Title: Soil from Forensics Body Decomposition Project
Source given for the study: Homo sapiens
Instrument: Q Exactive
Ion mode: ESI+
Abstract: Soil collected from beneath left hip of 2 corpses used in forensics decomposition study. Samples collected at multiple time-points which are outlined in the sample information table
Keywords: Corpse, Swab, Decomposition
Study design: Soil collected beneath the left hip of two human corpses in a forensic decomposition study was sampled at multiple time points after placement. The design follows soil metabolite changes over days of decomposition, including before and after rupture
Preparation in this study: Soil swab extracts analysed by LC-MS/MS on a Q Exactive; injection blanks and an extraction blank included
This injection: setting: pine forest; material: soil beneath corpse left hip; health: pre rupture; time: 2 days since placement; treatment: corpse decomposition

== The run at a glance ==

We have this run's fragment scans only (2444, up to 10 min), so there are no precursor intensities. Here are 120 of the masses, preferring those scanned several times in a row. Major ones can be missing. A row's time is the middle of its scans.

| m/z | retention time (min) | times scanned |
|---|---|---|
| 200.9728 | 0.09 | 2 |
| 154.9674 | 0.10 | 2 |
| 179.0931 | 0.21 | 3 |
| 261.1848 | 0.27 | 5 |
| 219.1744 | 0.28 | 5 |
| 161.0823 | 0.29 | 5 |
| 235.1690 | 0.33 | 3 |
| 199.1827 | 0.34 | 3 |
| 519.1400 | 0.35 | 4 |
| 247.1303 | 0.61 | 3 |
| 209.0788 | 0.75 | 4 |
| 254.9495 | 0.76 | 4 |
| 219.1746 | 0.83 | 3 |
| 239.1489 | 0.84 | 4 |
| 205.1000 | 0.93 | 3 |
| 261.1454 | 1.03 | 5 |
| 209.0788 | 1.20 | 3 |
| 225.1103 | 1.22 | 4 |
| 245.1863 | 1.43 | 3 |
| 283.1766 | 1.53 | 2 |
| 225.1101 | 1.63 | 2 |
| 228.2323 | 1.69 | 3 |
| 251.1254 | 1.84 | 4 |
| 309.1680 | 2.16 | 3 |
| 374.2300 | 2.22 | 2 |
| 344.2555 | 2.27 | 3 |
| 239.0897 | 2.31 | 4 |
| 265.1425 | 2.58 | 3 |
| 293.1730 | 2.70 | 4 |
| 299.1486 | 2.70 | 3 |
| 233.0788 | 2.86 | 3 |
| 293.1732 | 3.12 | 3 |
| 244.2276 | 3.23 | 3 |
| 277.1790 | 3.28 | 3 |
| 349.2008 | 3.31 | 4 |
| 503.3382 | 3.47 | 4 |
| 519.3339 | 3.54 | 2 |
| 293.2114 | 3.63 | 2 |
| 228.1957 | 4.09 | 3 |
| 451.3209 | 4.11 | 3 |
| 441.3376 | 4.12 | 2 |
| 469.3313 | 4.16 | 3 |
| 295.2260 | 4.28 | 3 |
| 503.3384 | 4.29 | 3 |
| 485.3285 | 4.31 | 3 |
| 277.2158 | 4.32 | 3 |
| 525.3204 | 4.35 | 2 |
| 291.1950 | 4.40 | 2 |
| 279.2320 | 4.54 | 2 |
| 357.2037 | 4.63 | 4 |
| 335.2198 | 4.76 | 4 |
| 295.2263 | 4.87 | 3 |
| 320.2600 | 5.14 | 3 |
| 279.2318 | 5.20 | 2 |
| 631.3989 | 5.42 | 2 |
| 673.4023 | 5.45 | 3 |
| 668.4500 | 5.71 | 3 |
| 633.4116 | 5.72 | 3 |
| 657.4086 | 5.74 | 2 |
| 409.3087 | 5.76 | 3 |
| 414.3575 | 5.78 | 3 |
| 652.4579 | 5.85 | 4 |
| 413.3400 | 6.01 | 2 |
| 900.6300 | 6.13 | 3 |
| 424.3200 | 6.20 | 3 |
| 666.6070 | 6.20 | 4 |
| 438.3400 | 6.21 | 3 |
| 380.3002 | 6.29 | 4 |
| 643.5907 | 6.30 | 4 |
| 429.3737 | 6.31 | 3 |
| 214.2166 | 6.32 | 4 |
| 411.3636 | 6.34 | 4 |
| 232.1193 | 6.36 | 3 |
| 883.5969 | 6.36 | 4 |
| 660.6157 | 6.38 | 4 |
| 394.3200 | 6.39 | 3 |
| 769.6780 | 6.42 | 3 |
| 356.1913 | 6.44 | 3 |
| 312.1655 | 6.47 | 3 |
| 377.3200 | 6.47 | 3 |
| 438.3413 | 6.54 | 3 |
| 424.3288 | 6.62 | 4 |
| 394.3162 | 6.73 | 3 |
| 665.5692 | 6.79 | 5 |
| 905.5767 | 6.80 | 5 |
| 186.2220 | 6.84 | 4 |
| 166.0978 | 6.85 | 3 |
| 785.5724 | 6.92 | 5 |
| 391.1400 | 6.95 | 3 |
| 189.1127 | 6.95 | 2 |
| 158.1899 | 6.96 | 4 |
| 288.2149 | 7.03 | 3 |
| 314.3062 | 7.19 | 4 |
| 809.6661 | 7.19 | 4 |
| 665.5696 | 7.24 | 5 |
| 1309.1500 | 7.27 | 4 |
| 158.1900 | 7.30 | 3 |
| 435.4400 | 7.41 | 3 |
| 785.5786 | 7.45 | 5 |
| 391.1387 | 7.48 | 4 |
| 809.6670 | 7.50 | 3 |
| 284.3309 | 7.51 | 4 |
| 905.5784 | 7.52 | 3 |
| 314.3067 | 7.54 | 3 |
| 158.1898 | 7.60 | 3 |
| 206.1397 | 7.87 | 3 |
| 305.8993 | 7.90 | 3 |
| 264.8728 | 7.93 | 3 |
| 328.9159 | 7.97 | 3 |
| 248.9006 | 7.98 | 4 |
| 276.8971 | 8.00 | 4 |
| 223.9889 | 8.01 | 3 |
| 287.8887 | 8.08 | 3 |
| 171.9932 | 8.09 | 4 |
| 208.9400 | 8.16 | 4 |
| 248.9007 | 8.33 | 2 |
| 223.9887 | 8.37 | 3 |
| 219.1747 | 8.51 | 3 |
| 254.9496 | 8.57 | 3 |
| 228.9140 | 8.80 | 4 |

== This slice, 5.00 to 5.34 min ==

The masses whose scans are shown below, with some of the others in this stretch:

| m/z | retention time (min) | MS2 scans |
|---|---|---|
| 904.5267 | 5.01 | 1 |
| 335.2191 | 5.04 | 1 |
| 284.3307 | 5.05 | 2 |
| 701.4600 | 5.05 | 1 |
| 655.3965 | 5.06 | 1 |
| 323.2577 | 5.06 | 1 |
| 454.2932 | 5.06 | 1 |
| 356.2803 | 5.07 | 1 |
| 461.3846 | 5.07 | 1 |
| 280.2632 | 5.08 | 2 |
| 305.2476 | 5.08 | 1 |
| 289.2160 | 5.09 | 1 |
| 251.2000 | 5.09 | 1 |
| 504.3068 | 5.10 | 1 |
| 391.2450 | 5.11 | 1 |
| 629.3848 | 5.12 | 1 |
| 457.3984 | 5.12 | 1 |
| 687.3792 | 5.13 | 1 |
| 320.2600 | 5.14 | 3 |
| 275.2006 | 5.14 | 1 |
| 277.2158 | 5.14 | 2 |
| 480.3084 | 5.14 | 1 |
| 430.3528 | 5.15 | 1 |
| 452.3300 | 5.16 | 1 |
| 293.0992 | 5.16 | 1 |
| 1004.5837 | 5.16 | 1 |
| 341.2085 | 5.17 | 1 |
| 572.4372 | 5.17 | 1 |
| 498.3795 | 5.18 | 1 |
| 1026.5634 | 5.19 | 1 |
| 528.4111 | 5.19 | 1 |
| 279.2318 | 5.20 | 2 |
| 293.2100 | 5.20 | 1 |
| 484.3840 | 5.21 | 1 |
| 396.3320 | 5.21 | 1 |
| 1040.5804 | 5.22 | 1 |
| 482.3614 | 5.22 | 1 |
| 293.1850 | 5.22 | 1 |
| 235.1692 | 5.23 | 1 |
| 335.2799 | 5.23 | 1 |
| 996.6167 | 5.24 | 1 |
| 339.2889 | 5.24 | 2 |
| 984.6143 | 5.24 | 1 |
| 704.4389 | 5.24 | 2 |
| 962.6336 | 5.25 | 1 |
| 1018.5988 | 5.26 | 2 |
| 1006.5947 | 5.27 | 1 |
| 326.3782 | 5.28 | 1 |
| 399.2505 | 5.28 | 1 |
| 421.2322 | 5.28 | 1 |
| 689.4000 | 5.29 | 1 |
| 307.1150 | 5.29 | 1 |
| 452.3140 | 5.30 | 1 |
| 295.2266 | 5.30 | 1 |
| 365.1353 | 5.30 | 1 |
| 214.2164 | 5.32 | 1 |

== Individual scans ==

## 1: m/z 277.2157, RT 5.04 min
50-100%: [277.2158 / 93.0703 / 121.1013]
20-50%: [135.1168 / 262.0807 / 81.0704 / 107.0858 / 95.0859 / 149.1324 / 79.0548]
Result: Composition C18H29O2+; not identified further.
Assigned peaks: 79.0548 C6H7+ | 81.0704 C6H9+ | 93.0703 C7H9+ | 95.0859 C7H11+ | 107.0858 C8H11+ | 135.1168 C10H15+ | 149.1324 C11H17+ | 277.2158 C18H29O2+ (precursor)

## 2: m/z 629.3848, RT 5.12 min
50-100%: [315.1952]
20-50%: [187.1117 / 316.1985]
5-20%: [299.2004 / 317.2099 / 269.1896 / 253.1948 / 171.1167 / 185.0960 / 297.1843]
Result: Best ion formula, uncertain: C40H53O6+.
Assigned peaks: 171.1167 C13H15+ | 185.0960 C13H13O+ | 187.1117 C13H15O+ | 253.1948 C19H25+ | 269.1896 C19H25O+ | 297.1843 C20H25O2+ | 299.2004 C20H27O2+ | 315.1952 C20H27O3+ | 317.2099 C20H29O3+

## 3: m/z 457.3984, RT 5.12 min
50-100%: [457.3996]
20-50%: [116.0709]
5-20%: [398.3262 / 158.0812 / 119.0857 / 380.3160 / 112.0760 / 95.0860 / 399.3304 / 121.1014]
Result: Best ion formula, uncertain: C26H53N2O4+.
Assigned peaks: 95.0860 C7H11+ | 112.0760 C6H10NO+ | 116.0709 C5H10NO2+ | 119.0857 C9H11+ | 158.0812 C7H12NO3+ | 380.3160 C23H42NO3+ | 398.3262 C23H44NO4+ (loss of C3H9N) | 457.3996 C26H53N2O4+ (precursor)

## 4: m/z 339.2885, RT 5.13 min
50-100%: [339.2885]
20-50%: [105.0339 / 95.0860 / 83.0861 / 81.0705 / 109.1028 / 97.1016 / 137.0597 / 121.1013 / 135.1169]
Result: Composition C21H39O3+; not identified further. Likely class: Glycerolipids.
Assigned peaks: 81.0705 C6H9+ | 83.0861 C6H11+ | 95.0860 C7H11+ | 97.1016 C7H13+ | 105.0339 C7H5O+ | 135.1169 C10H15+ | 137.0597 C8H9O2+ | 339.2885 C21H39O3+ (precursor)

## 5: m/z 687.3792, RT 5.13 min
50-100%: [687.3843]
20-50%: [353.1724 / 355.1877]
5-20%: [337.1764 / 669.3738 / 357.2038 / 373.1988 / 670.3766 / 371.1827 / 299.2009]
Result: Formula: undetermined. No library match.

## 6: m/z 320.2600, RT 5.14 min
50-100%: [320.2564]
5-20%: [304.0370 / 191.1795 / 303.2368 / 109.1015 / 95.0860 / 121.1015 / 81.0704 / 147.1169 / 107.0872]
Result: Fragments with one fitting formula: 147.1169 C11H15+, 109.1015 C8H13+, 95.0860 C7H11+, 81.0704 C6H9+. Formula: undetermined. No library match.

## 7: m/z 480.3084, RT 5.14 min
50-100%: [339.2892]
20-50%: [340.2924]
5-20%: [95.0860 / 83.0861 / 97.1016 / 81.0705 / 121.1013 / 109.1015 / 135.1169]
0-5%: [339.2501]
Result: LPE 18:1, C23H46NO7P, [M+H]+; lysophosphatidylethanolamine by its class-specific fragments.
Assigned peaks: 81.0705 C6H9+ | 83.0861 C6H11+ | 95.0860 C7H11+ | 97.1016 C7H13+ | 109.1015 C8H13+ | 135.1169 C10H15+ | 339.2892 C21H39O3+

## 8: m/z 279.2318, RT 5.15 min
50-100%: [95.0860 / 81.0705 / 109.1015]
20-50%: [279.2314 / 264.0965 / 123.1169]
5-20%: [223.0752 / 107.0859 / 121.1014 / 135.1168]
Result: Probably FA 18:3, C18H30O2, as [M+H]+.
Assigned peaks: 81.0705 C6H9+ | 95.0860 C7H11+ | 107.0859 C8H11+ | 109.1015 C8H13+ | 123.1169 C9H15+ | 135.1168 C10H15+ | 279.2314 C18H31O2+ (precursor)

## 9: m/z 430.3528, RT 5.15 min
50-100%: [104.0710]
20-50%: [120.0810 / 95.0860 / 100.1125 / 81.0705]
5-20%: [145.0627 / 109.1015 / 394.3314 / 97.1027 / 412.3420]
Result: Ion C24H48NO5+, likely [M+H]+ of C24H47NO5; structure open.
Assigned peaks: 81.0705 C6H9+ | 95.0860 C7H11+ | 100.1125 C6H14N+ | 104.0710 C4H10NO2+ | 109.1015 C8H13+ | 120.0810 C8H10N+ | 394.3314 C24H44NO3+ (loss of 2 H2O) | 412.3420 C24H46NO4+ (loss of H2O)

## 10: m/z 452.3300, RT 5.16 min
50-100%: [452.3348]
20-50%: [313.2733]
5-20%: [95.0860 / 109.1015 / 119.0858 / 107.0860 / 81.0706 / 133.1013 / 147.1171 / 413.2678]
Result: Fragments with one fitting formula: 147.1171 C11H15+, 133.1013 C10H13+, 119.0858 C9H11+, 109.1015 C8H13+, 107.0860 C8H11+, 95.0860 C7H11+, 81.0706 C6H9+. Formula: undetermined. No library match.

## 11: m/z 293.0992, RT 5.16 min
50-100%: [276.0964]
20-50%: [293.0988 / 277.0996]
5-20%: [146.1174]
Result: Candidate ion formulas, none certain: C19H17OS+, score 0.20. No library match.

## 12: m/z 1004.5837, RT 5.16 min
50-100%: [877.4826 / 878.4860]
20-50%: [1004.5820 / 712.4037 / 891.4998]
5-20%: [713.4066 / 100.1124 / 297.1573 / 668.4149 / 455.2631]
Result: Fragments with one fitting formula: 100.1124 C6H14N+. Formula: undetermined. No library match.

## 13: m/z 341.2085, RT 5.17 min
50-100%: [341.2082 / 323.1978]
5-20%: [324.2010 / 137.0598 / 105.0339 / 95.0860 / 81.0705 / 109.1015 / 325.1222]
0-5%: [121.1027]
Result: Ion C20H30NaO3+, likely [M+Na]+ of C20H30O3; structure open.
Assigned peaks: 81.0705 C6H9+ | 95.0860 C7H11+ | 105.0339 C7H5O+ | 109.1015 C8H13+ | 137.0598 C8H9O2+ | 323.1978 C20H28NaO2+ (loss of H2O) | 341.2082 C20H30NaO3+ (precursor)

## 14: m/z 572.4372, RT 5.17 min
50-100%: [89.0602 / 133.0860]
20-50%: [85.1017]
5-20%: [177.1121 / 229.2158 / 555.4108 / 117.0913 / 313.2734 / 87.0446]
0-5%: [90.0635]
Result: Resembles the [M+NH4]+ spectrum of Polidocanol (CCCCCCCCCCCCOCCOCCOCCOCCOCCOCCOCCOCCOCCO, m/z 600.4681); the precursor differs by -C2H4. Ion C28H62NO10+, neutral C28H58O10. Likely change: C2H4 fewer (chain two carbons shorter). The scaffold is a hypothesis.
Assigned peaks: 85.1017 C6H13+ | 87.0446 C4H7O2+ | 89.0602 C4H9O2+ | 117.0913 C6H13O2+ | 133.0860 C6H13O3+ | 177.1121 C8H17O4+ | 229.2158 C14H29O2+ | 555.4108 C28H59O10+ (loss of NH3)

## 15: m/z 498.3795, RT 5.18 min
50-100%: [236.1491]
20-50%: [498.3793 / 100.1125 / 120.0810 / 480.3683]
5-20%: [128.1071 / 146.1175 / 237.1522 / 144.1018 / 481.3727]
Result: [M+H]+ of LDGTS 18:2, C28H51NO6 (rule-based lipid annotation).
Assigned peaks: 100.1125 C6H14N+ | 120.0810 C8H10N+ | 128.1071 C7H14NO+ | 144.1018 C7H14NO2+ | 146.1175 C7H16NO2+ | 236.1491 C10H22NO5+ | 480.3683 C28H50NO5+ (loss of H2O) | 498.3793 C28H52NO6+ (precursor)

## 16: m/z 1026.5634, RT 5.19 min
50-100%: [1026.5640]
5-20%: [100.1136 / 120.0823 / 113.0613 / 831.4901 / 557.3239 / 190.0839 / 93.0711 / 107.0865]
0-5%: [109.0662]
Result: Fragments with one fitting formula: 107.0865 C8H11+. Formula: undetermined. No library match.

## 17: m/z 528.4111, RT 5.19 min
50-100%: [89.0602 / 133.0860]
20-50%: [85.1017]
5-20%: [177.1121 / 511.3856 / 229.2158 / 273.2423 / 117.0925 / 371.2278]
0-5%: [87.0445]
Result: Ion C26H58NO9+, likely [M+NH4]+ of C26H54O9; structure open. Likely class: Organooxygen compounds.
Candidates for C26H54O9 [M+NH4]+, with the chance of each: CCCCCCCCCCOCCOCCOCCOCCOCCOCCOCCOCCO, p=46% | CC(C)CCCCCCCOCCOCCOCCOCCOCCOCCOCCOCCO, p=5% | not listed, p=49%
Assigned peaks: 85.1017 C6H13+ | 87.0445 C4H7O2+ | 89.0602 C4H9O2+ | 133.0860 C6H13O3+ | 177.1121 C8H17O4+ | 229.2158 C14H29O2+ | 273.2423 C16H33O3+ | 371.2278 C16H35O9+ | 511.3856 C26H55O9+ (loss of NH3)

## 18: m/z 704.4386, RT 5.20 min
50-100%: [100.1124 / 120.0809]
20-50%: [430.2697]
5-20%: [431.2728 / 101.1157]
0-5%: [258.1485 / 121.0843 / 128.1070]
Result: Fragments with one fitting formula: 120.0809 C8H10N+, 100.1124 C6H14N+. Formula: undetermined. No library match.

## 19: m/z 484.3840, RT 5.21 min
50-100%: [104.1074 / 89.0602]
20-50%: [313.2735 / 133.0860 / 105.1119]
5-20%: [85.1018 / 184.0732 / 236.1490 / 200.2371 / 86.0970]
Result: Composition C24H54NO8+; not identified further. Likely class: Organooxygen compounds.
Assigned peaks: 85.1018 C6H13+ | 89.0602 C4H9O2+ | 133.0860 C6H13O3+ | 200.2371 C13H30N+ | 236.1490 C10H22NO5+

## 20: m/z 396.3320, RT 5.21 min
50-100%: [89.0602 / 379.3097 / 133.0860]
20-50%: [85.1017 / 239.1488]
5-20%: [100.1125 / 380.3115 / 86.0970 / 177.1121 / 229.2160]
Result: Ion C20H46NO6+, likely [M+NH4]+ of C20H42O6; structure open. Likely class: Organooxygen compounds.
Candidates for C20H42O6 [M+NH4]+, with the chance of each: 2-[2-[2-[2-(2-decoxyethoxy)ethoxy]ethoxy]ethoxy]ethanol, CCCCCCCCCCOCCOCCOCCOCCOCCO, p=52% | CCCCC(C)CCCCOCCOCCOCCOCCOCCO, p=6% | CCCCCCC(C)CCOCCOCCOCCOCCOCCO, p=5% | CC(C)CCCCCCCOCCOCCOCCOCCOCCO, p=4% | CCCCCC(C)CCCOCCOCCOCCOCCOCCO, p=4% | not listed, p=29%
Assigned peaks: 85.1017 C6H13+ | 89.0602 C4H9O2+ | 133.0860 C6H13O3+ | 177.1121 C8H17O4+ | 239.1488 C10H23O6+

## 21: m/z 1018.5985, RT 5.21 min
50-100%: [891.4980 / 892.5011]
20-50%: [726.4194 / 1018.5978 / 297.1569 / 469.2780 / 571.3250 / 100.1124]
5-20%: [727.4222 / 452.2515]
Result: Fragments with one fitting formula: 100.1124 C6H14N+. Formula: undetermined. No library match.

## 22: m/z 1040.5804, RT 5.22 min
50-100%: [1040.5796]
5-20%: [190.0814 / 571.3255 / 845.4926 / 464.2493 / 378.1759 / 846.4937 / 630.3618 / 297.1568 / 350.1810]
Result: Formula: undetermined. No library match.

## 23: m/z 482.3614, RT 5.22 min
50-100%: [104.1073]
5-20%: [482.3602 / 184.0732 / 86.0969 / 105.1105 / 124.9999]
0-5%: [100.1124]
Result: C24H52NO6P, seen as [M+H]+: LPC O-16:0.
Assigned peaks: 86.0969 C5H12N+ | 104.1073 C5H14NO+ | 124.9999 C2H6O4P+ | 184.0732 C5H15NO4P+ | 482.3602 C24H53NO6P+ (precursor)

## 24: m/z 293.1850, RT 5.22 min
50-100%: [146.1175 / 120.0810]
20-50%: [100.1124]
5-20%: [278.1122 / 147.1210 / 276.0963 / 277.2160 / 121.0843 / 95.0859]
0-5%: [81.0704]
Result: Best ion formula, uncertain: C16H25N2O3+.
Candidates for C16H24N2O3 [M+H]+, with the chance of each: COC(=O)C(CC(C)C)NC(=O)C(N)Cc1ccccc1, p=39% | 2-[[(2S)-2-amino-3-phenylpropanoyl]amino]heptanoic acid, CCCCCC(NC(=O)C(N)Cc1ccccc1)C(=O)O, p=7% | not listed, p=54%
Assigned peaks: 81.0704 C6H9+ | 95.0859 C7H11+ | 100.1124 C6H14N+ | 120.0810 C8H10N+ | 146.1175 C7H16NO2+

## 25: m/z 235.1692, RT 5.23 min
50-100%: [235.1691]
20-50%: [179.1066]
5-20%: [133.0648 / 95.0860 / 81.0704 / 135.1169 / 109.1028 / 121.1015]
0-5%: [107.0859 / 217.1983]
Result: Ion C15H23O2+, likely [M+H]+ of C15H22O2; structure open.
Candidates for C15H22O2 [M+H]+, with the chance of each: 3,5-Di-tert-butylsalicylaldehyde, CC(C)(C)c1cc(C=O)c(O)c(C(C)(C)C)c1, p=7% | 3,5-Ditert-butyl-4-hydroxybenzaldehyde, CC(C)(C)c1cc(C=O)cc(C(C)(C)C)c1O, p=7% | not listed, p=86%
Assigned peaks: 81.0704 C6H9+ | 95.0860 C7H11+ | 107.0859 C8H11+ | 133.0648 C9H9O+ | 135.1169 C10H15+ | 179.1066 C11H15O2+ (loss of C4H8) | 235.1691 C15H23O2+ (precursor)

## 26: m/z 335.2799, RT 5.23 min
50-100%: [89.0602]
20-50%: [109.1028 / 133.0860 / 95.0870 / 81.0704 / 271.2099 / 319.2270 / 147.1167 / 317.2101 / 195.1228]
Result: Best ion formula, uncertain: C18H39O5+. A better scan would help confirm this.

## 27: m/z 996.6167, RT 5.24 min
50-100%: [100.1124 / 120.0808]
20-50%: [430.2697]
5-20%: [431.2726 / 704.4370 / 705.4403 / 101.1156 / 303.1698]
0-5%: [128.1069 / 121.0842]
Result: Fragments with one fitting formula: 120.0808 C8H10N+, 100.1124 C6H14N+. Formula: undetermined. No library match.

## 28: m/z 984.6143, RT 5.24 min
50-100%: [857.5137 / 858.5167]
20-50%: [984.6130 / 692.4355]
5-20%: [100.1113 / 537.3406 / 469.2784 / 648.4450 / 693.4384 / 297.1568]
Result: Fragments with one fitting formula: 100.1113 C6H14N+. Formula: undetermined. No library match.

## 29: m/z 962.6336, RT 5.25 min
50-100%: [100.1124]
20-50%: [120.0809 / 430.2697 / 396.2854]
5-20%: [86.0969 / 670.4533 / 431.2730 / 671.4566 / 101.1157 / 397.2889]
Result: Fragments with one fitting formula: 120.0809 C8H10N+, 100.1124 C6H14N+, 86.0969 C5H12N+. Formula: undetermined. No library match.

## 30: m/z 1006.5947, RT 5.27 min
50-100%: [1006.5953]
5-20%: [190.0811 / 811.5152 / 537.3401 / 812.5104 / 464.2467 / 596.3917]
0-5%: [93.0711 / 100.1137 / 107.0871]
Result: Formula: undetermined. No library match.

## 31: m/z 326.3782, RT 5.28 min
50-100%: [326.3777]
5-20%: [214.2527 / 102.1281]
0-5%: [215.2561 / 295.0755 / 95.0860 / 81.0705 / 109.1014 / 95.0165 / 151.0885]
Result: Composition C22H48N+; not identified further.
Assigned peaks: 102.1281 C6H16N+ | 214.2527 C14H32N+ | 326.3777 C22H48N+ (precursor)

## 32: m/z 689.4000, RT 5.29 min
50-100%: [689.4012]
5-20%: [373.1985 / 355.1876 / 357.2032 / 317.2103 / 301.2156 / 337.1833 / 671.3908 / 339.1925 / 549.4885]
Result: Mass differences fit H2O to 671.3908. Candidate ion formulas, none certain: C37H57N2O10+, score 0.21. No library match.

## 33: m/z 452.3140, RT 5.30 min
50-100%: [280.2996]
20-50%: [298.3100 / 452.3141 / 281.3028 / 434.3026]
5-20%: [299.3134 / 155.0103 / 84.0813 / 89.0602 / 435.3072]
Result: A weak lead: LPE O-17:1, C22H46NO6P, [M+H]+.
Assigned peaks: 84.0813 C5H10N+ | 155.0103 C3H8O5P+ | 280.2996 C19H38N+ | 298.3100 C19H40NO+ | 434.3026 C22H45NO5P+ (loss of H2O) | 452.3141 C22H47NO6P+ (precursor)

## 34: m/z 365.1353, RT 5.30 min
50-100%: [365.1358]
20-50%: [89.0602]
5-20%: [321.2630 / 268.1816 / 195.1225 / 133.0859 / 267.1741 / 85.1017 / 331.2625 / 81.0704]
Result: Best ion formula, uncertain: C20H22NaO5+.

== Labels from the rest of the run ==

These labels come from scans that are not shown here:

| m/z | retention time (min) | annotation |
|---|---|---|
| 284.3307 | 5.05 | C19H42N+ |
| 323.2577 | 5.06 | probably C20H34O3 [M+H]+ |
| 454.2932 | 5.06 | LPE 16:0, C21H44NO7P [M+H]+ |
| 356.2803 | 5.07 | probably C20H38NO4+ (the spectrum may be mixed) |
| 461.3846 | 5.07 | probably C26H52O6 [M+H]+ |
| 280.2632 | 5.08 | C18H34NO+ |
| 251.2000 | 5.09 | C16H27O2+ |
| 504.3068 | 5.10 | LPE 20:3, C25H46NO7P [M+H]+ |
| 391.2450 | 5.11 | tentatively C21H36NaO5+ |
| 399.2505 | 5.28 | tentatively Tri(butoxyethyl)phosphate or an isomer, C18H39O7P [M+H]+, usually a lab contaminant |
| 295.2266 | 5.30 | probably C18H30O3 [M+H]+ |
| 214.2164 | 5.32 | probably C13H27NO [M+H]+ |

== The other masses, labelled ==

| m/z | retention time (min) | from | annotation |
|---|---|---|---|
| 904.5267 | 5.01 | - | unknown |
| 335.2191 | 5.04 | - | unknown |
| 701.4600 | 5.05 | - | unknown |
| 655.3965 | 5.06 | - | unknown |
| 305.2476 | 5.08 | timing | probably [M+H-H2O]+ of the molecule that gives 323.2577 (C20H34O3) |
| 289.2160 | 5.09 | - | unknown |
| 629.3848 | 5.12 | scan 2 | tentatively C40H53O6+ |
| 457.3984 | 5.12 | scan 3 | tentatively C26H53N2O4+ |
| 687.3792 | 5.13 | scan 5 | unknown |
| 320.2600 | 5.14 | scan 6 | unknown |
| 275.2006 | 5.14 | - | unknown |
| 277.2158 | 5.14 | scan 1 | C18H29O2+ |
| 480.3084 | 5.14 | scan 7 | LPE 18:1, C23H46NO7P [M+H]+ |
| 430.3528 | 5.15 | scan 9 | probably C24H47NO5 [M+H]+ |
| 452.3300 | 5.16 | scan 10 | unknown |
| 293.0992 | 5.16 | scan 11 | unknown |
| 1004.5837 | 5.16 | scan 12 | unknown |
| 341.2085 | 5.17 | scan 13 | probably C20H30O3 [M+Na]+ |
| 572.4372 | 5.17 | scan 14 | probably C28H58O10 [M+NH4]+ |
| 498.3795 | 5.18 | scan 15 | LDGTS 18:2, C28H51NO6 [M+H]+ |
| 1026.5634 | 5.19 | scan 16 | unknown |
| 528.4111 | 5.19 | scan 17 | probably C26H54O9 [M+NH4]+ |
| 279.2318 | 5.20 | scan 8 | likely FA 18:3, C18H30O2 [M+H]+ |
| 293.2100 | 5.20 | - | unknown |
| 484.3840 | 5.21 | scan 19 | C24H54NO8+ |
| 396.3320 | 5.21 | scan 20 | probably C20H42O6 [M+NH4]+ |
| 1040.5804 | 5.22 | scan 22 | unknown |
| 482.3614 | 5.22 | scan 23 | putatively LPC O-16:0, C24H52NO6P [M+H]+, though it lies in a PEG-type series |
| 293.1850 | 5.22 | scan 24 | tentatively C16H25N2O3+ |
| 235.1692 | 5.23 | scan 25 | probably C15H22O2 [M+H]+ |
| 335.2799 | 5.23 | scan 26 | tentatively C18H39O5+ |
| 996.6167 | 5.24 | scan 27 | unknown |
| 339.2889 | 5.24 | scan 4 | C21H39O3+ |
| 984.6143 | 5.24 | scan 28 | unknown |
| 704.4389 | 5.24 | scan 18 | unknown |
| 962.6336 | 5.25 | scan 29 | unknown |
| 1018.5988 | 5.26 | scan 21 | unknown |
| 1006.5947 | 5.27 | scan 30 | unknown |
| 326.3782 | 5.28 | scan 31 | C22H48N+ |
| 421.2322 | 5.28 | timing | probably [M+Na]+ of the molecule that gives 399.2505 (tentatively Tri(butoxyethyl)phosphate or an isomer), usually a lab contaminant |
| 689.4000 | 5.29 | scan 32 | unknown |
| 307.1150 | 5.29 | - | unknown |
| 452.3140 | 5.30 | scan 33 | tentatively LPE O-17:1, C22H46NO6P [M+H]+ |
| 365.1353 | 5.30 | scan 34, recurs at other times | tentatively C20H22NaO5+ (perhaps background, or a peak's tail) |

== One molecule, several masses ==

- At 5.06 min, 2 masses probably come from one molecule, C20H34O3: 323.2577 [M+H]+ and 305.2476 [M+H-H2O]+.
- At 5.28 min, 2 masses probably come from one molecule, tentatively Tri(butoxyethyl)phosphate or an isomer (C18H39O7P), usually a lab contaminant: 399.2505 [M+H]+ and 421.2322 [M+Na]+.